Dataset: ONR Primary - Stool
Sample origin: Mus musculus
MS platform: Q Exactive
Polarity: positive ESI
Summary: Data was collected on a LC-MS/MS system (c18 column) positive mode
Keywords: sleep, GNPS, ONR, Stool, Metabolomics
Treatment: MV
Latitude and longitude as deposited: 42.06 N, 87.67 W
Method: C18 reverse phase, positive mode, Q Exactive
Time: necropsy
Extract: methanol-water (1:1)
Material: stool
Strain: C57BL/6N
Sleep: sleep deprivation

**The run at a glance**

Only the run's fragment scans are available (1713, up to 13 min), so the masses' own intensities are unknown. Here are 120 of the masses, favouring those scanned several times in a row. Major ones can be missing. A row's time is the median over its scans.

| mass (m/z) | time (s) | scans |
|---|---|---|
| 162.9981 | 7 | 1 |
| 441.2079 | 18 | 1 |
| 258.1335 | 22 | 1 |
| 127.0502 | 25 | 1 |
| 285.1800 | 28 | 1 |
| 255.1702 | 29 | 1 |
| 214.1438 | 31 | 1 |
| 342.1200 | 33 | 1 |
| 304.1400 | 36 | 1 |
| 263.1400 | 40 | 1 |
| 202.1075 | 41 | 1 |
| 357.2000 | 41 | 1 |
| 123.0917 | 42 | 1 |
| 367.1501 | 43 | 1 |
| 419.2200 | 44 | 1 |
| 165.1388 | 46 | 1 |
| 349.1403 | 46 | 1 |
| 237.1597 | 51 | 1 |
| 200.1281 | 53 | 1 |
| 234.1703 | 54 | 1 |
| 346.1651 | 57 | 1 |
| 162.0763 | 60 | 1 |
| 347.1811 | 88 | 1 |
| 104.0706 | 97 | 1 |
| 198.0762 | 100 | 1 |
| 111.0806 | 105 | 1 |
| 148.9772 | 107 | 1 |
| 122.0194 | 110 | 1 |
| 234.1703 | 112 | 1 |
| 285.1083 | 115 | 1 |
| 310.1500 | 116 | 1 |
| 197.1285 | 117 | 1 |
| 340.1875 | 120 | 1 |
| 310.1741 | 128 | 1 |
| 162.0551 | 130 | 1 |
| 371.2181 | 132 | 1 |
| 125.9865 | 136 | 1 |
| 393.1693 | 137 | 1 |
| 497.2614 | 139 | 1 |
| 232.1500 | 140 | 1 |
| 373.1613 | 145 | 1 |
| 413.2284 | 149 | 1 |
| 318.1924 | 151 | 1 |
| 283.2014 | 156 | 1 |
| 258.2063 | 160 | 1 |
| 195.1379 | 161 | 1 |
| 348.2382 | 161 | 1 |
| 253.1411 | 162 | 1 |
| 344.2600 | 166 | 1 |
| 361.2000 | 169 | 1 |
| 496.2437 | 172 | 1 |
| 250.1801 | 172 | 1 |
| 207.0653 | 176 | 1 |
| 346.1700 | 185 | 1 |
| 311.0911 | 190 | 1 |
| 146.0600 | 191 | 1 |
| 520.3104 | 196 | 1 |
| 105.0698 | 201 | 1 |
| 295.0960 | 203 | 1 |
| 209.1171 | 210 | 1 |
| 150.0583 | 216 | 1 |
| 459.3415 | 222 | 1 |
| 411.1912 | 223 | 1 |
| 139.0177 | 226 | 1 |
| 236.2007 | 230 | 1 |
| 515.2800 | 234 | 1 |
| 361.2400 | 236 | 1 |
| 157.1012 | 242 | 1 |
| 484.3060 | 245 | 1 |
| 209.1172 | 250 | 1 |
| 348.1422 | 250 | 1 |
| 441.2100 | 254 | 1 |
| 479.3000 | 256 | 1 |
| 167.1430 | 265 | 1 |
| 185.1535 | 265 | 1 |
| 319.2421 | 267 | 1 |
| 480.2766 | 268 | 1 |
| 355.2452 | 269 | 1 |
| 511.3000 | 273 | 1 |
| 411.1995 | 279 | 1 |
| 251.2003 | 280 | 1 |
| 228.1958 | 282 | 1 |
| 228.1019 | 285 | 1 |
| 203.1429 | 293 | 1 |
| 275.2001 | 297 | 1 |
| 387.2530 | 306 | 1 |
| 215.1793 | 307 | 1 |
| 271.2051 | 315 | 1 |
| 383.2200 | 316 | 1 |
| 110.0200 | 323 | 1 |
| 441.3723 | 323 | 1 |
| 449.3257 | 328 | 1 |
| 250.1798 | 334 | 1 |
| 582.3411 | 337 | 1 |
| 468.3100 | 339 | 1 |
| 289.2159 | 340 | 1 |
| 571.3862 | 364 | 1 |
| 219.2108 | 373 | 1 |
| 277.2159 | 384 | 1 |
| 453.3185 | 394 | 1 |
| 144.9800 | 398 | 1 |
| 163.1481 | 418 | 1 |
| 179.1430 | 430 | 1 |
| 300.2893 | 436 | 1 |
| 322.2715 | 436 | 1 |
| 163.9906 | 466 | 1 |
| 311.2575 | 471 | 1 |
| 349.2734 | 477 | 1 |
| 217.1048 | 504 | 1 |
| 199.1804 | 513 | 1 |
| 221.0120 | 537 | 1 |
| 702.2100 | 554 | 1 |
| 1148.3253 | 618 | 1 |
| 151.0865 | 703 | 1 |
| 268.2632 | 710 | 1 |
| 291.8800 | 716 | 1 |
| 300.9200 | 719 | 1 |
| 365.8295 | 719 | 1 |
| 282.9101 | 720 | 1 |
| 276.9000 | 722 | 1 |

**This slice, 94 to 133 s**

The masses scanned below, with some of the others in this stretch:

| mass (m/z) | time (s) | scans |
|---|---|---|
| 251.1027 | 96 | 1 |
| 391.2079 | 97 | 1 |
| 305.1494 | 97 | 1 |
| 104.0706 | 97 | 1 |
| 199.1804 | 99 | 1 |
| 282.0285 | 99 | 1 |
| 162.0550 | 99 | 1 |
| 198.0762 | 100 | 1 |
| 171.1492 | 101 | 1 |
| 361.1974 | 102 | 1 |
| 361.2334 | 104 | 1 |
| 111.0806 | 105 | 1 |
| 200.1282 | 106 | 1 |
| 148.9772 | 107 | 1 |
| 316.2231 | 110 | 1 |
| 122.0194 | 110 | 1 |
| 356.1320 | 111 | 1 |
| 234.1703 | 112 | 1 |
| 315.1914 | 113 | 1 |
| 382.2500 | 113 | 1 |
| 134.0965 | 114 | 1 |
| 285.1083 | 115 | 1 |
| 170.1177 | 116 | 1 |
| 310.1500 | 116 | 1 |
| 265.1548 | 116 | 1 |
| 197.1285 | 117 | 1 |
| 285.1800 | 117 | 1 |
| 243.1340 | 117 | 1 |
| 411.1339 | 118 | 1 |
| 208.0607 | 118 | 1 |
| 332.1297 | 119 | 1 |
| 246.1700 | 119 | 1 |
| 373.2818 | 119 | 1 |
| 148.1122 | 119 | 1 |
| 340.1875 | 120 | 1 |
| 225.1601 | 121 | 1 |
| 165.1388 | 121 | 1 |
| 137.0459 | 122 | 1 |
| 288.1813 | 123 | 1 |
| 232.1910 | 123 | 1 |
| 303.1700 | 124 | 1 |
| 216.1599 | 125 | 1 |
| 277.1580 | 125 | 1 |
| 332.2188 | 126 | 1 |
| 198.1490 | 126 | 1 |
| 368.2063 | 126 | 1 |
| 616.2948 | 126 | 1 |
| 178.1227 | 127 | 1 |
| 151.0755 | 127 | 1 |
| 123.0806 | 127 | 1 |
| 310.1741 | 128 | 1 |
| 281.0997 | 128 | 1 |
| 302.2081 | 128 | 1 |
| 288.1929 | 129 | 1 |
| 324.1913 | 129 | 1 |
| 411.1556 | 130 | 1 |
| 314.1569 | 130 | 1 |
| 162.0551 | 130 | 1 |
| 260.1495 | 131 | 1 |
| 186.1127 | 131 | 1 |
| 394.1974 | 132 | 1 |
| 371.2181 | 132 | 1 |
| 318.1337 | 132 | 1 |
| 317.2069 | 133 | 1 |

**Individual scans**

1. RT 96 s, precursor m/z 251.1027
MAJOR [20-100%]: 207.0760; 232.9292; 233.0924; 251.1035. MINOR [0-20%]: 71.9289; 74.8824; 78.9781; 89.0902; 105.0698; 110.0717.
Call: Likely formula C12H14N2O4 ([M+H]+, ion C12H15N2O4+). Confidence 0.83.
Peak formulas, by exact mass:
251.1035 = C12H15N2O4+ precursor
233.0924 = C12H13N2O3+ (H2O lost)
207.0760 = C10H11N2O3+ (C2H4O lost)
105.0698 = C8H9+

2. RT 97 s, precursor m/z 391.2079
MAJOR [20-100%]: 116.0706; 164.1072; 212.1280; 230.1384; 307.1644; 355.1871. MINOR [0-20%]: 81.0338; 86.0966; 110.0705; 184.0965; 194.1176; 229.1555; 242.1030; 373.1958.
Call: Likely formula C17H30N2O8 ([M+H]+, ion C17H31N2O8+). Confidence 0.97. Likely class: Carboxylic acids and derivatives.
Ranked candidates for C17H30N2O8 [M+H]+:
0.15 CC(C)CC(NCC(=O)C(O)C(O)C(O)CO)C(=O)N1CCCC1C(=O)O (in silico)
0.85 something else
Peak formulas, by exact mass:
373.1958 = C17H29N2O7+ (H2O lost)
355.1871 = C17H27N2O6+ (2 H2O lost)
307.1644 = C16H23N2O4+
242.1030 = C11H16NO5+
230.1384 = C11H20NO4+
229.1555 = C11H21N2O3+
212.1280 = C11H18NO3+
194.1176 = C11H16NO2+
184.0965 = C9H14NO3+
164.1072 = C10H14NO+
116.0706 = C5H10NO2+
86.0966 = C5H12N+
81.0338 = C5H5O+

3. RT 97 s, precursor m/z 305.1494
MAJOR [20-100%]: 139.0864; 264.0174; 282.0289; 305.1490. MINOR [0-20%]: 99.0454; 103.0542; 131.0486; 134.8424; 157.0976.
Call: Composition C16H21N2O4+; not identified further. A better scan would help confirm this.

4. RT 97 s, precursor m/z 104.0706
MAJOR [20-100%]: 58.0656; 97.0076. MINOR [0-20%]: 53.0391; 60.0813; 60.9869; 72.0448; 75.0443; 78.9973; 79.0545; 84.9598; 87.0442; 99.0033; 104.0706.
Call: Likely formula C4H9NO2 ([M+H]+, ion C4H10NO2+). Some main peaks are unassigned, so the spectrum may be mixed.

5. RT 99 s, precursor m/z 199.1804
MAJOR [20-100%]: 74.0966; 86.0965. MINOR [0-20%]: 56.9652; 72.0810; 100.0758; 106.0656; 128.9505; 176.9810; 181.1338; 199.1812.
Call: Composition C11H23N2O+; not identified further. Confidence 0.98.
Peak formulas, by exact mass:
199.1812 = C11H23N2O+ precursor
106.0656 = C7H8N+
100.0758 = C5H10NO+ (C6H13N lost)
86.0965 = C5H12N+
74.0966 = C4H12N+
72.0810 = C4H10N+

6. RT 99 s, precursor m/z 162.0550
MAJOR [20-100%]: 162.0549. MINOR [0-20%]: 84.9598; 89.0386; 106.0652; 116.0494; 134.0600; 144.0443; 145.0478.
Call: Likely formula C9H7NO2 ([M+H]+, ion C9H8NO2+). Confidence 0.96.
Ranked candidates for C9H7NO2 [M+H]+:
0.06 Quinoline-4,8-diol, Oc1ccnc2c(O)cccc12
0.05 quinoline-2,6-diol, Oc1ccc2nc(O)ccc2c1
0.04 1,5-isoquinolinediol, O=c1[nH]ccc2c(O)cccc12
0.04 4,6-Dihydroxyquinoline, O=c1cc[nH]c2ccc(O)cc12
0.81 something else
Peak formulas, by exact mass:
162.0549 = C9H8NO2+ precursor
144.0443 = C9H6NO+ (H2O lost)
134.0600 = C8H8NO+ (CO lost)
116.0494 = C8H6N+ (CH2O2 lost)
106.0652 = C7H8N+ (C2O2 lost)
89.0386 = C7H5+ (C2H3NO2 lost)

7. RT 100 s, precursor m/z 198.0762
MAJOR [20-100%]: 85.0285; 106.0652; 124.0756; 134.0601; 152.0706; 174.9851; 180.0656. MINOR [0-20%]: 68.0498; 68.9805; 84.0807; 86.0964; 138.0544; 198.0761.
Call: Likely formula C9H11NO4 ([M+H]+, ion C9H12NO4+). Confidence 0.86.
Ranked candidates for C9H11NO4 [M+H]+:
0.32 2-pyrrol-1-ylpentanedioic acid, O=C(O)CCC(C(=O)O)n1cccc1
0.68 something else
Peak formulas, by exact mass:
198.0761 = C9H12NO4+ precursor
180.0656 = C9H10NO3+ (H2O lost)
152.0706 = C8H10NO2+ (CH2O2 lost)
138.0544 = C7H8NO2+ (C2H4O2 lost)
134.0601 = C8H8NO+ (CH2O2 + H2O lost)
124.0756 = C7H10NO+ (C2H2O3 lost)
106.0652 = C7H8N+ (C2H4O4 lost)
85.0285 = C4H5O2+
84.0807 = C5H10N+
68.0498 = C4H6N+

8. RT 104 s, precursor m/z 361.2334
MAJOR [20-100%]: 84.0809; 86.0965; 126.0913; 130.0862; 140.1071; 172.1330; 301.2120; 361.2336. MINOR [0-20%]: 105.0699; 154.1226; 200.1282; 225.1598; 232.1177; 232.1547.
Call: Likely formula C17H32N2O6 ([M+H]+, ion C17H33N2O6+). Confidence 0.89. Likely class: Carboxylic acids and derivatives.
Peak formulas, by exact mass:
361.2336 = C17H33N2O6+ precursor
301.2120 = C15H29N2O4+ (C2H4O2 lost)
232.1547 = C11H22NO4+
232.1177 = C10H18NO5+
225.1598 = C12H21N2O2+
200.1282 = C10H18NO3+
172.1330 = C9H18NO2+
154.1226 = C9H16NO+
140.1071 = C8H14NO+
130.0862 = C6H12NO2+
126.0913 = C7H12NO+
105.0699 = C8H9+
86.0965 = C5H12N+
84.0809 = C5H10N+

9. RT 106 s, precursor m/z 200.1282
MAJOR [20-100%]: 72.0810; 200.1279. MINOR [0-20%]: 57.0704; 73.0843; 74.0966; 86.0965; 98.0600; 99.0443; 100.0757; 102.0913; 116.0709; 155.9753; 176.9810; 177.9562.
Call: Likely formula C10H17NO3 ([M+H]+, ion C10H18NO3+). Confidence 0.77.
Peak formulas, by exact mass:
200.1279 = C10H18NO3+ precursor
102.0913 = C5H12NO+ (C5H6O2 lost)
100.0757 = C5H10NO+
99.0443 = C5H7O2+
98.0600 = C5H8NO+
86.0965 = C5H12N+
74.0966 = C4H12N+
72.0810 = C4H10N+
57.0704 = C4H9+

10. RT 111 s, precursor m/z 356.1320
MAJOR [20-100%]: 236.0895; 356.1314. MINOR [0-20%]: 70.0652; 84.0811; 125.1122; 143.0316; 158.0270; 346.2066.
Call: Low-mass fragments fit 84.0811 C5H10N+, 70.0652 C4H8N+. No formula scored well. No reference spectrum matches.

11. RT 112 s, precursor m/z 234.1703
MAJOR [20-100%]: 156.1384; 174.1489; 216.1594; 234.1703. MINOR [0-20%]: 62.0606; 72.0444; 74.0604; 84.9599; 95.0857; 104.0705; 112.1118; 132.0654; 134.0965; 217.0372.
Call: Likely formula C11H23NO4 ([M+H]+, ion C11H24NO4+). Confidence 0.99.
Ranked candidates for C11H23NO4 [M+H]+:
0.10 CCCCCC(O)C(CC(=O)O)NCCO (in silico)
0.90 something else
Peak formulas, by exact mass:
234.1703 = C11H24NO4+ precursor
216.1594 = C11H22NO3+ (H2O lost)
174.1489 = C9H20NO2+ (C2H4O2 lost)
156.1384 = C9H18NO+ (C2H6O3 lost)
134.0965 = C9H12N+
132.0654 = C5H10NO3+
112.1118 = C7H14N+
104.0705 = C4H10NO2+
95.0857 = C7H11+
74.0604 = C3H8NO+
72.0444 = C3H6NO+
62.0606 = C2H8NO+

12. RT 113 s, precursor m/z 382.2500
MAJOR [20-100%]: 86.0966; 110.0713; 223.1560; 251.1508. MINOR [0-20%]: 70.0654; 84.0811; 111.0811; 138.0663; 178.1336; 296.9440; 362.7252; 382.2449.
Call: Low-mass fragments fit 138.0663 C6H8N3O+, 111.0811 C7H11O+, 110.0713 C5H8N3+, 86.0966 C5H12N+, 84.0811 C5H10N+, 70.0654 C4H8N+. Tentative formulas, best first: C23H32N3O2+ 0.14. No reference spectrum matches.

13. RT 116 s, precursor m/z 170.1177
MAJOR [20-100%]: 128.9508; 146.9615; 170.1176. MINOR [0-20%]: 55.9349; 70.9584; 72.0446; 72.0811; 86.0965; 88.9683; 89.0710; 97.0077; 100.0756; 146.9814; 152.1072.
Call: Tentative composition C9H16NO2+. The call may need more than this one scan.

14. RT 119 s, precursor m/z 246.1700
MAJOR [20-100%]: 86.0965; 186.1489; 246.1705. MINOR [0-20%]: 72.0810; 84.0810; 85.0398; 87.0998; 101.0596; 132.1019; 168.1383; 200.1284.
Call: Composition C12H24NO4+; not identified further. Confidence 1.00.
Peak formulas, by exact mass:
246.1705 = C12H24NO4+ precursor
200.1284 = C10H18NO3+ (C2H6O lost)
186.1489 = C10H20NO2+ (C2H4O2 lost)
168.1383 = C10H18NO+ (C2H6O3 lost)
86.0965 = C5H12N+

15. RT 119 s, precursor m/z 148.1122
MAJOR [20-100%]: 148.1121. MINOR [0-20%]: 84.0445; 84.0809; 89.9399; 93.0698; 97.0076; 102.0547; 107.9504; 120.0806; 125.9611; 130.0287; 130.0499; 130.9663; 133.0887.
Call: Tentative composition C10H14N+. This ion alone may not settle the call.

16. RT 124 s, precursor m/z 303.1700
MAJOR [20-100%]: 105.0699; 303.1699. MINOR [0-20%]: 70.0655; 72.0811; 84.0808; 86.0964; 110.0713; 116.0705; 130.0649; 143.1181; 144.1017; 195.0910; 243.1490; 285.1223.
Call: Likely formula C17H22N2O3 ([M+H]+, ion C17H23N2O3+). Confidence 0.71.
Peak formulas, by exact mass:
303.1699 = C17H23N2O3+ precursor
243.1490 = C15H19N2O+ (C2H4O2 lost)
144.1017 = C7H14NO2+
143.1181 = C7H15N2O+
130.0649 = C9H8N+
116.0705 = C5H10NO2+
105.0699 = C8H9+
86.0964 = C5H12N+
84.0808 = C5H10N+
72.0811 = C4H10N+
70.0655 = C4H8N+

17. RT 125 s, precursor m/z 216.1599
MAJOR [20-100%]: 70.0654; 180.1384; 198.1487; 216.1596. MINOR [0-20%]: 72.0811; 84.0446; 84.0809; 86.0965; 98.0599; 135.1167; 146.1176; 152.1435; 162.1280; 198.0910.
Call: Likely formula C11H21NO3 ([M+H]+, ion C11H22NO3+). Confidence 0.88.
Peak formulas, by exact mass:
216.1596 = C11H22NO3+ precursor
198.1487 = C11H20NO2+ (H2O lost)
180.1384 = C11H18NO+ (2 H2O lost)
162.1280 = C11H16N+ (3 H2O lost)
152.1435 = C10H18N+ (CH2O2 + H2O lost)
146.1176 = C7H16NO2+ (C4H6O lost)
135.1167 = C10H15+
98.0599 = C5H8NO+
86.0965 = C5H12N+
84.0809 = C5H10N+
84.0446 = C4H6NO+
72.0811 = C4H10N+
70.0654 = C4H8N+

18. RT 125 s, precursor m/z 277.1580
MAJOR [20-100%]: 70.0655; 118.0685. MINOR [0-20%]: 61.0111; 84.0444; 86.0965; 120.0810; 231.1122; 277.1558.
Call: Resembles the [M+H]+ spectrum of Met-Leu (CSCCC(N)C(=O)NC(CC(C)C)C(=O)O, m/z 263.1424); the precursor differs by +CH2. That gives C12H24N2O3S ([M+H]+). Likely change: one more CH2 (methylated form or homolog). The scaffold is a hypothesis.
Peak formulas, by exact mass:
277.1558 = C12H25N2O3S+ precursor
120.0810 = C8H10N+
118.0685 = C5H12NS+
86.0965 = C5H12N+
70.0655 = C4H8N+
61.0111 = C2H5S+

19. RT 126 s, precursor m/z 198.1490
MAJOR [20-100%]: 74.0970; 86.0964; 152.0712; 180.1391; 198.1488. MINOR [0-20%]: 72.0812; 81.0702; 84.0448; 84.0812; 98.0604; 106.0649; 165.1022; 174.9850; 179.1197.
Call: Elutes with scan 17, and the two masses fit one molecule, C11H21NO3, as [M+H]+ there and [M+H-H2O]+ here. That would make the ion C11H20NO2+.
Peak formulas, by exact mass:
198.1488 = C11H20NO2+ precursor
180.1391 = C11H18NO+ (H2O lost)
106.0649 = C7H8N+
98.0604 = C5H8NO+
86.0964 = C5H12N+
84.0812 = C5H10N+
84.0448 = C4H6NO+
81.0702 = C6H9+
74.0970 = C4H12N+
72.0812 = C4H10N+

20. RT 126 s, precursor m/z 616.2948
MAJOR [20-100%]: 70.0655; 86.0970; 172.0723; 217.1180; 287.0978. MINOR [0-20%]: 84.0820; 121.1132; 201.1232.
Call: Composition C25H42N7O11+; not identified further. A better scan would help confirm this. Confidence 0.92.
Peak formulas, by exact mass:
217.1180 = C9H17N2O4+
201.1232 = C9H17N2O3+
172.0723 = C6H10N3O3+
86.0970 = C5H12N+
70.0655 = C4H8N+

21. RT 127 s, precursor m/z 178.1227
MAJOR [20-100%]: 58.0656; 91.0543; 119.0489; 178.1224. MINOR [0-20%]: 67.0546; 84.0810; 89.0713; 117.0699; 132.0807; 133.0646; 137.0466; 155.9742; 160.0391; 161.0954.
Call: Composition C11H16NO+; not identified further. Confidence 1.00.
Ranked candidates for C11H16NO [M]+:
0.16 (2-formylphenyl)methyl-trimethylazanium, C[N+](C)(C)Cc1ccccc1C=O
0.16 trimethyl(phenacyl)azanium, C[N+](C)(C)CC(=O)c1ccccc1
0.68 something else
Peak formulas, by exact mass:
178.1224 = C11H16NO+ precursor
161.0954 = C11H13O+ (NH3 lost)
133.0646 = C9H9O+ (C2H7N lost)
132.0807 = C9H10N+ (C2H6O lost)
119.0489 = C8H7O+ (C3H9N lost)
117.0699 = C9H9+ (C2H7NO lost)
91.0543 = C7H7+ (C4H9NO lost)
84.0810 = C5H10N+ (C6H6O lost)
67.0546 = C5H7+
58.0656 = C3H8N+

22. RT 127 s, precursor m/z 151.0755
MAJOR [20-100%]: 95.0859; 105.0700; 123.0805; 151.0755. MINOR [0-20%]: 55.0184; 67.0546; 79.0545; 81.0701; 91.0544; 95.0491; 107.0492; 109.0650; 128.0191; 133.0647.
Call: Composition C9H11O2+; not identified further. Confidence 1.00.
Ranked candidates for C9H12O3 [M+H-H2O]+:
0.12 4-(cyclopenten-1-yl)-4-oxobutanoic acid, O=C(O)CCC(=O)C1=CCCC1
0.08 3-(4-oxocyclohex-2-en-1-yl)propanoic acid, O=C(O)CCC1C=CC(=O)CC1
0.80 something else
Peak formulas, by exact mass:
151.0755 = C9H11O2+ precursor
133.0647 = C9H9O+ (H2O lost)
123.0805 = C8H11O+ (CO lost)
109.0650 = C7H9O+ (C2H2O lost)
107.0492 = C7H7O+ (C2H4O lost)
105.0700 = C8H9+ (CH2O2 lost)
95.0859 = C7H11+ (C2O2 lost)
95.0491 = C6H7O+ (C3H4O lost)
91.0544 = C7H7+ (C2H4O2 lost)
81.0701 = C6H9+ (C3H2O2 lost)
79.0545 = C6H7+ (C3H4O2 lost)
67.0546 = C5H7+ (C4H4O2 lost)
55.0184 = C3H3O+ (C6H8O lost)

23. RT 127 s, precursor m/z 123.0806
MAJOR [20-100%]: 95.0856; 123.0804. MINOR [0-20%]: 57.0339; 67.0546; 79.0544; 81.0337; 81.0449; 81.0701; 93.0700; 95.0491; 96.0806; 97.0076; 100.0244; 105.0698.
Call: Composition C8H11O+; not identified further. Confidence 1.00.
Peak formulas, by exact mass:
123.0804 = C8H11O+ precursor
105.0698 = C8H9+ (H2O lost)
95.0856 = C7H11+ (CO lost)
95.0491 = C6H7O+ (C2H4 lost)
93.0700 = C7H9+ (CH2O lost)
81.0701 = C6H9+ (C2H2O lost)
81.0337 = C5H5O+ (C3H6 lost)
79.0544 = C6H7+ (C2H4O lost)
67.0546 = C5H7+ (C3H4O lost)
57.0339 = C3H5O+ (C5H6 lost)

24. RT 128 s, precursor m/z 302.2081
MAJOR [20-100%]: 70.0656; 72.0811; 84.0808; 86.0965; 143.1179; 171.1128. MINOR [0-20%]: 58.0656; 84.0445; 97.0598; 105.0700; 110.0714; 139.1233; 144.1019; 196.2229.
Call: Likely formula C14H27N3O4 ([M+H]+, ion C14H28N3O4+). Confidence 0.95.
Ranked candidates for C14H27N3O4 [M+H]+:
0.17 Ala-Val-Ile, CCC(C)C(NC(=O)C(NC(=O)C(C)N)C(C)C)C(=O)O
0.12 Ala-Val-Leu, CC(C)CC(NC(=O)C(NC(=O)C(C)N)C(C)C)C(=O)O
0.71 something else
Peak formulas, by exact mass:
171.1128 = C8H15N2O2+
144.1019 = C7H14NO2+
143.1179 = C7H15N2O+
139.1233 = C8H15N2+
110.0714 = C5H8N3+
105.0700 = C8H9+
86.0965 = C5H12N+
84.0808 = C5H10N+
84.0445 = C4H6NO+
72.0811 = C4H10N+
70.0656 = C4H8N+
58.0656 = C3H8N+

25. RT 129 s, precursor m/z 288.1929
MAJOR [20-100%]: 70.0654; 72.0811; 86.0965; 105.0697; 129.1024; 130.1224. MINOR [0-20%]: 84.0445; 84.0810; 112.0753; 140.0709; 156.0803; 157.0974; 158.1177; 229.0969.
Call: Likely formula C13H25N3O4 ([M+H]+, ion C13H26N3O4+). Confidence 0.95.
Peak formulas, by exact mass:
158.1177 = C8H16NO2+
157.0974 = C7H13N2O2+
156.0803 = C11H10N+
140.0709 = C7H10NO2+
130.1224 = C7H16NO+
129.1024 = C6H13N2O+
112.0753 = C6H10NO+
105.0697 = C8H9+
86.0965 = C5H12N+
84.0810 = C5H10N+
84.0445 = C4H6NO+
72.0811 = C4H10N+
70.0654 = C4H8N+

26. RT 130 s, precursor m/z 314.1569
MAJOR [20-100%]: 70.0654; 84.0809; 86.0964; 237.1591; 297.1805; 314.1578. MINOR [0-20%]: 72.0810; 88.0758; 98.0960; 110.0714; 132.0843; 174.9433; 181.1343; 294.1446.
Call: Tentative composition C13H25NNaO6+. This ion alone may not settle the call. Confidence 0.84.
Peak formulas, by exact mass:
314.1578 = C13H25NNaO6+ precursor
98.0960 = C6H12N+
88.0758 = C4H10NO+
86.0964 = C5H12N+
84.0809 = C5H10N+
72.0810 = C4H10N+
70.0654 = C4H8N+

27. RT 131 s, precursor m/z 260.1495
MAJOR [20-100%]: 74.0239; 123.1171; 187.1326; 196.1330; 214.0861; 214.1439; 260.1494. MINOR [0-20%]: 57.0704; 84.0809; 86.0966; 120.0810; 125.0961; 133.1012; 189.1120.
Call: Likely formula C12H21NO5 ([M+H]+, ion C12H22NO5+). Confidence 0.95.
Peak formulas, by exact mass:
260.1494 = C12H22NO5+ precursor
214.1439 = C11H20NO3+ (CH2O2 lost)
196.1330 = C11H18NO2+ (CH2O2 + H2O lost)
189.1120 = C9H17O4+ (C3H5NO lost)
187.1326 = C10H19O3+ (C2H3NO2 lost)
133.1012 = C10H13+
125.0961 = C8H13O+
123.1171 = C9H15+
120.0810 = C8H10N+
86.0966 = C5H12N+
84.0809 = C5H10N+
74.0239 = C2H4NO2+
57.0704 = C4H9+

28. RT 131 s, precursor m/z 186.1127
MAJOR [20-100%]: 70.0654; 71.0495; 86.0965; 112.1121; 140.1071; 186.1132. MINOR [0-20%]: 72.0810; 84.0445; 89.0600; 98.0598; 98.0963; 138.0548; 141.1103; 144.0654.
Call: Composition C9H16NO3+; not identified further. Confidence 0.98.
Peak formulas, by exact mass:
186.1132 = C9H16NO3+ precursor
144.0654 = C6H10NO3+ (C3H6 lost)
140.1071 = C8H14NO+ (CH2O2 lost)
138.0548 = C7H8NO2+
112.1121 = C7H14N+ (C2H2O3 lost)
98.0963 = C6H12N+ (C3H4O3 lost)
98.0598 = C5H8NO+ (C4H8O2 lost)
86.0965 = C5H12N+
72.0810 = C4H10N+
71.0495 = C4H7O+
70.0654 = C4H8N+

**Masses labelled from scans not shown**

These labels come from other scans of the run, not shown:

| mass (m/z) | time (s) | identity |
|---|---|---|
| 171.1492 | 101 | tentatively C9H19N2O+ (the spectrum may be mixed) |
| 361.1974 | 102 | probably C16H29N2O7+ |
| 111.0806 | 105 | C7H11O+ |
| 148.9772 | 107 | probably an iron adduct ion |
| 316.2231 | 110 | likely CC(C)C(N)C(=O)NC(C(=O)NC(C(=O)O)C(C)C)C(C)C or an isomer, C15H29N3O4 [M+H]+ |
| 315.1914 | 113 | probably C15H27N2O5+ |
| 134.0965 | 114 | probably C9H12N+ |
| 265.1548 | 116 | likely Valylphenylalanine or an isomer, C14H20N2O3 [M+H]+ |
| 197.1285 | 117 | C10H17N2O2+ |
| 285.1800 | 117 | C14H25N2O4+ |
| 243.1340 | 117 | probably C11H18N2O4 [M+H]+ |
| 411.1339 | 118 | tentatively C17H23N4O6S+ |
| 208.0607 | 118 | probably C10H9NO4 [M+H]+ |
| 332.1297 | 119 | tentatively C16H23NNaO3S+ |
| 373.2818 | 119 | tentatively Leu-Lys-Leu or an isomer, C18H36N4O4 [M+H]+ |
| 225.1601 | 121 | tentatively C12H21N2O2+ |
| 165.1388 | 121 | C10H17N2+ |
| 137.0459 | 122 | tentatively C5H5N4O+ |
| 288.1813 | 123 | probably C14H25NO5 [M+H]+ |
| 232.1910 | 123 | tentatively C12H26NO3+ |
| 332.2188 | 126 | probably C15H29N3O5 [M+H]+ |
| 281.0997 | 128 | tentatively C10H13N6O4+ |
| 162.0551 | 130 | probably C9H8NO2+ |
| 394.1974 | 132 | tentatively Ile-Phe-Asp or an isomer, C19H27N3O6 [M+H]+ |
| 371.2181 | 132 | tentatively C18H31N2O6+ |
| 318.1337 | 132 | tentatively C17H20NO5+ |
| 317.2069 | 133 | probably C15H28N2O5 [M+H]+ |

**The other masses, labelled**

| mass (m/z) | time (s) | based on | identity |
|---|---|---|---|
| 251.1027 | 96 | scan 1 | probably C12H14N2O4 [M+H]+ |
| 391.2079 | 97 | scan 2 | probably C17H30N2O8 [M+H]+ |
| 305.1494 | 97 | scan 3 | probably C16H21N2O4+ |
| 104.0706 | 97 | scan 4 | probably C4H9NO2 [M+H]+ (the spectrum may be mixed) |
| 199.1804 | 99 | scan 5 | C11H23N2O+ |
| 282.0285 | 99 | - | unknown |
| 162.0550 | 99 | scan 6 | probably C9H7NO2 [M+H]+ |
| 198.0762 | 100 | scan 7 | probably C9H11NO4 [M+H]+ |
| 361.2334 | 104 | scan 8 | probably C17H32N2O6 [M+H]+ |
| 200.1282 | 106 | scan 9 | probably C10H17NO3 [M+H]+ |
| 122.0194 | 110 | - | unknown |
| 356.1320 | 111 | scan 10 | unknown |
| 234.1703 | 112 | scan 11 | probably C11H23NO4 [M+H]+ |
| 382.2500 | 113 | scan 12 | unknown |
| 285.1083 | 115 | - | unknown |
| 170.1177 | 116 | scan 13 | tentatively C9H16NO2+ |
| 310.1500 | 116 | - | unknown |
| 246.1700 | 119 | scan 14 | C12H24NO4+ |
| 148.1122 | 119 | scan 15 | tentatively C10H14N+ |
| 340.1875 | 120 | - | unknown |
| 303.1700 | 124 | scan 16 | probably C17H22N2O3 [M+H]+ |
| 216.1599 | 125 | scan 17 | probably C11H21NO3 [M+H]+ |
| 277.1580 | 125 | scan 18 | probably C12H24N2O3S [M+H]+ |
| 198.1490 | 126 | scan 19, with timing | probably [M+H-H2O]+ of the molecule that gives 216.1599 (C11H21NO3) |
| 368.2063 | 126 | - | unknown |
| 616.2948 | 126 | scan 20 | probably C25H42N7O11+ |
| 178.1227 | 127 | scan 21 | C11H16NO+ |
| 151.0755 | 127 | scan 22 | C9H11O2+ |
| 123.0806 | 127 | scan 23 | C8H11O+ |
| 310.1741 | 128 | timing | probably [M+Na]+ of the molecule that gives 288.1929 (C13H25N3O4) |
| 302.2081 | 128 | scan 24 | probably C14H27N3O4 [M+H]+ |
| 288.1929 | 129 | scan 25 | probably C13H25N3O4 [M+H]+ |
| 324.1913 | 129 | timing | probably [M+Na]+ of the molecule that gives 302.2081 (C14H27N3O4) |
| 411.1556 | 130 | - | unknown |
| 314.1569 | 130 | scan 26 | tentatively C13H25NNaO6+ |
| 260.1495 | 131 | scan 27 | probably C12H21NO5 [M+H]+ |
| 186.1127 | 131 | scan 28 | C9H16NO3+ |

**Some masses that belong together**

- At 125 s, 2 masses probably come from one molecule, C11H21NO3: 216.1599 [M+H]+ and 198.1490 [M+H-H2O]+.
- At 128 s, 2 masses probably come from one molecule, C14H27N3O4: 302.2081 [M+H]+ and 324.1913 [M+Na]+.
- At 129 s, 2 masses probably come from one molecule, C13H25N3O4: 288.1929 [M+H]+ and 310.1741 [M+Na]+.